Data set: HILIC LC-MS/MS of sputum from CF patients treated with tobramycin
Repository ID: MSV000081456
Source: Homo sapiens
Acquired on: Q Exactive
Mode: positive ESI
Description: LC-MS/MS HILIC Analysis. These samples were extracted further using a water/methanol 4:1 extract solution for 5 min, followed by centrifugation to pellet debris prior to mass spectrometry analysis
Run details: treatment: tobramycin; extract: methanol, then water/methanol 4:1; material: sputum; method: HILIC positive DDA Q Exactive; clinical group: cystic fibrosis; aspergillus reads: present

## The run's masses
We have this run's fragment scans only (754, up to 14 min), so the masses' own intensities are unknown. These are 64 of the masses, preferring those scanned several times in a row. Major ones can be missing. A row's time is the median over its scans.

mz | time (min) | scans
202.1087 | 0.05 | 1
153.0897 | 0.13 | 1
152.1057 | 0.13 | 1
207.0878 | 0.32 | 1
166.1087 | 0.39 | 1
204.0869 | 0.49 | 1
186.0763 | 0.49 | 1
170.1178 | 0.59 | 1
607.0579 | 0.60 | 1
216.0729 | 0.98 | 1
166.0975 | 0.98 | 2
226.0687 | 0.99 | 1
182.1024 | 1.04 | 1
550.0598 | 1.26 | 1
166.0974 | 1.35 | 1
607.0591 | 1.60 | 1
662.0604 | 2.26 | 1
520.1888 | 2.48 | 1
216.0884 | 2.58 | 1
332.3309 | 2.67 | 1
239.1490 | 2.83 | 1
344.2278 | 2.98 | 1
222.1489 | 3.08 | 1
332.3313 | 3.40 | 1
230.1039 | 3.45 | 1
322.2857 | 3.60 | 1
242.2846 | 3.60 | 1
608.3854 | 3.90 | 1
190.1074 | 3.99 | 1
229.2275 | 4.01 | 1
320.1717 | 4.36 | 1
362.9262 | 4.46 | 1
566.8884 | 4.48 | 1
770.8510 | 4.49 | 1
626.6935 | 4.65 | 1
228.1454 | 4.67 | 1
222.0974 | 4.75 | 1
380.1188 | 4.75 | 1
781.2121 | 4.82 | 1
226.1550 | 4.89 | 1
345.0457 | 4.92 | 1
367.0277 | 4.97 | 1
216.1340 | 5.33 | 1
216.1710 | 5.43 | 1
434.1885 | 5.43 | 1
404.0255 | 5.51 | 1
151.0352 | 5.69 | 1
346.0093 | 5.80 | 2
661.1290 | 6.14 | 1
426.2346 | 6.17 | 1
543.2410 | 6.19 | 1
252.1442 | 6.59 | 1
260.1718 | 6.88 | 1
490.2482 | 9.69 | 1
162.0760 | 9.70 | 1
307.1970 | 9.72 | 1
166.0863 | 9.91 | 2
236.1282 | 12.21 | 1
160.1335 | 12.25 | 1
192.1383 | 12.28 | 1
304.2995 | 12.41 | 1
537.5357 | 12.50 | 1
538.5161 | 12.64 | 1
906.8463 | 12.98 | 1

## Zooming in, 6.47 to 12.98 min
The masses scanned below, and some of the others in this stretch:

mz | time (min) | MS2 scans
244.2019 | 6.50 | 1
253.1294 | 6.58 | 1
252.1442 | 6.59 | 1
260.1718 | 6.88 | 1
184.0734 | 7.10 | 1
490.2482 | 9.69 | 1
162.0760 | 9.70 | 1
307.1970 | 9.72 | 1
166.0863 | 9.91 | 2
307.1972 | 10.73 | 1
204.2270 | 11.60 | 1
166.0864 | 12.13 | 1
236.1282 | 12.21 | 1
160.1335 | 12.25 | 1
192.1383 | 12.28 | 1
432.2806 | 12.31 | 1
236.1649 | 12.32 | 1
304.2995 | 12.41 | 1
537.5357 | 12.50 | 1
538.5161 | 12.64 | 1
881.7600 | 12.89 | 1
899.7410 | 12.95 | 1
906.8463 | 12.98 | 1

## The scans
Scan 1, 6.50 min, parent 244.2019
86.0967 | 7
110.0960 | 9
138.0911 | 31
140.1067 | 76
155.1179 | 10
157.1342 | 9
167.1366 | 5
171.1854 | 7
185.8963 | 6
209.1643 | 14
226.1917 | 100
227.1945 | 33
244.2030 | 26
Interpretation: Likely formula C12H25N3O2 ([M+H]+, ion C12H26N3O2+). Confidence 0.73.
Peak formulas, by exact mass:
  86.0967 = C5H12N+
  110.0960 = C7H12N+
  140.1067 = C8H14NO+
  155.1179 = C8H15N2O+
  157.1342 = C8H17N2O+
  171.1854 = C10H23N2+
  209.1643 = C12H21N2O+
  226.1917 = C12H24N3O+
  244.2030 = precursor

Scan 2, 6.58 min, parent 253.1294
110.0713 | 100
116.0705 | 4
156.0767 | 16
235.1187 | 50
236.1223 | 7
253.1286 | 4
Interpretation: [M+H]+ of C11H16N4O3; a weak lead is Histidylproline, NC(Cc1c[nH]cn1)C(=O)N1CCCC1C(=O)O or something close to it. Confidence 0.54. Class: Carboxylic acids and derivatives.
Peak formulas, by exact mass:
  110.0713 = C5H8N3+
  116.0705 = C5H10NO2+
  156.0767 = C6H10N3O2+
  235.1187 = C11H15N4O2+
  253.1286 = precursor

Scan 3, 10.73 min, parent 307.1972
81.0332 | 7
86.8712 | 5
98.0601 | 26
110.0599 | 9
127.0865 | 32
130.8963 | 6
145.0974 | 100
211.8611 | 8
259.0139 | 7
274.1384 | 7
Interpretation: [M+H]+ of C12H26N4O5; best candidate, uncertain: Nebramine, NCC1OC(OC2C(N)CC(N)C(O)C2O)C(N)CC1O. Confidence 0.68. Class: Organooxygen compounds.
Chance of each structure for C12H26N4O5 [M+H]+:
  0.68 Nebramine, NCC1OC(OC2C(N)CC(N)C(O)C2O)C(N)CC1O
  0.32 none of these
Peak formulas, by exact mass:
  81.0332 = C5H5O+
  98.0601 = C5H8NO+
  110.0599 = C6H8NO+
  127.0865 = C6H11N2O+
  145.0974 = C6H13N2O2+

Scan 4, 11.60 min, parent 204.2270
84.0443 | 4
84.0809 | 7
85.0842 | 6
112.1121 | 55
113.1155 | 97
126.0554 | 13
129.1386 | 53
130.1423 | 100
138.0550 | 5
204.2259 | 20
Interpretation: Best ion formula, uncertain: C10H27N4+. The selected precursor is its M+1 isotope peak.

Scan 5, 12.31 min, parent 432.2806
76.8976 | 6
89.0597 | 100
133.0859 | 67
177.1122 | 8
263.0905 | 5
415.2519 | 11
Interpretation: [M+NH4]+ of C18H38O10, probably Nonaethylene glycol, OCCOCCOCCOCCOCCOCCOCCOCCOCCO. Confidence 0.87. Class: Organooxygen compounds.
Chance of each structure for C18H38O10 [M+NH4]+:
  0.87 Nonaethylene glycol, OCCOCCOCCOCCOCCOCCOCCOCCOCCO
  0.13 none of these
Peak formulas, by exact mass:
  89.0597 = C4H9O2+ (piece *CCOCCO)
  133.0859 = C6H13O3+ (piece *CCOCCOCCO)
  177.1122 = C8H17O4+ (piece *CCOCCOCCOCCO)

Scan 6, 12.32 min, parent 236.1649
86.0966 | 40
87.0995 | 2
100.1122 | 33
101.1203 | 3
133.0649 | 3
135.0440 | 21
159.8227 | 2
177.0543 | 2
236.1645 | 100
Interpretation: [M]+ of C14H22NO2; best candidate, uncertain: (4-carboxyphenyl)methyl-triethylazanium, CC[N+](CC)(CC)Cc1ccc(C(=O)O)cc1. Confidence 0.51.
Chance of each structure for C14H22NO2 [M]+:
  0.51 (4-carboxyphenyl)methyl-triethylazanium, CC[N+](CC)(CC)Cc1ccc(C(=O)O)cc1
  0.49 none of these
Peak formulas, by exact mass:
  86.0966 = C5H12N+
  100.1122 = C6H14N+
  133.0649 = C9H9O+
  135.0440 = C8H7O2+
  236.1645 = precursor

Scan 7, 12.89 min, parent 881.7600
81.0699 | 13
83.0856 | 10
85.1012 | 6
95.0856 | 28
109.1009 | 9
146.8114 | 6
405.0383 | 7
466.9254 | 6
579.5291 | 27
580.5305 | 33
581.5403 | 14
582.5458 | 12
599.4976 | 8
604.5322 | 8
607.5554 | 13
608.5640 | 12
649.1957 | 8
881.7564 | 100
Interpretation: Best ion formula, uncertain: C57H101O6+. This ion alone may not settle the call.

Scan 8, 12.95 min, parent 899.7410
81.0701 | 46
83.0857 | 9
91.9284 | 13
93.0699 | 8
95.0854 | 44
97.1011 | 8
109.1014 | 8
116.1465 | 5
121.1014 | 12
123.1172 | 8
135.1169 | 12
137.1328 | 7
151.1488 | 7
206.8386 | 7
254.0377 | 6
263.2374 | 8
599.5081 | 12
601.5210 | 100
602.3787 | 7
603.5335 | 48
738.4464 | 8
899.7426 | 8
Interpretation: Small ions: 137.1328 C10H17+, 135.1169 C10H15+, 123.1172 C9H15+, 121.1014 C9H13+, 109.1014 C8H13+, 97.1011 C7H13+, 95.0854 C7H11+, 93.0699 C7H9+, 83.0857 C6H11+, 81.0701 C6H9+. No confident formula. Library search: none.

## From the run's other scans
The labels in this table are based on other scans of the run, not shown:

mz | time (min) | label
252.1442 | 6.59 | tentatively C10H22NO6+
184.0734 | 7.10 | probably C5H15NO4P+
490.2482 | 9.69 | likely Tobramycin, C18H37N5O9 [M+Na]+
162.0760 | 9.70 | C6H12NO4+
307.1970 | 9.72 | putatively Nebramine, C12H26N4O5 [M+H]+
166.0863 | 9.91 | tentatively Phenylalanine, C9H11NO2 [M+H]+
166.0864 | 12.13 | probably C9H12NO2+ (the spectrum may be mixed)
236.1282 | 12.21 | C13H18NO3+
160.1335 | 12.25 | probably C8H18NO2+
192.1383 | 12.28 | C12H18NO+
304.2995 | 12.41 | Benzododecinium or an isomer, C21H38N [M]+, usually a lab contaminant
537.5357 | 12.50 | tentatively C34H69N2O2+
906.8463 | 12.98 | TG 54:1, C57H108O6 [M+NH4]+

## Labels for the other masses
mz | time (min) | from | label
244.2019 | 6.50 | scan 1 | probably C12H25N3O2 [M+H]+
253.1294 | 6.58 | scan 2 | tentatively Histidylproline or an isomer, C11H16N4O3 [M+H]+
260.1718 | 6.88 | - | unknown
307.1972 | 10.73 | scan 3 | tentatively Nebramine, C12H26N4O5 [M+H]+
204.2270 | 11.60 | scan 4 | perhaps an isotope peak of C10H27N4+
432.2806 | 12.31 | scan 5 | likely Nonaethylene glycol, C18H38O10 [M+NH4]+, usually a lab contaminant
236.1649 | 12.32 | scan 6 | tentatively (4-carboxyphenyl)methyl-triethylazanium, C14H22NO2 [M]+, usually a lab contaminant
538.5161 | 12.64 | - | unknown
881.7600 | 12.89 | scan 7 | tentatively C57H101O6+
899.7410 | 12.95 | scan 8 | unknown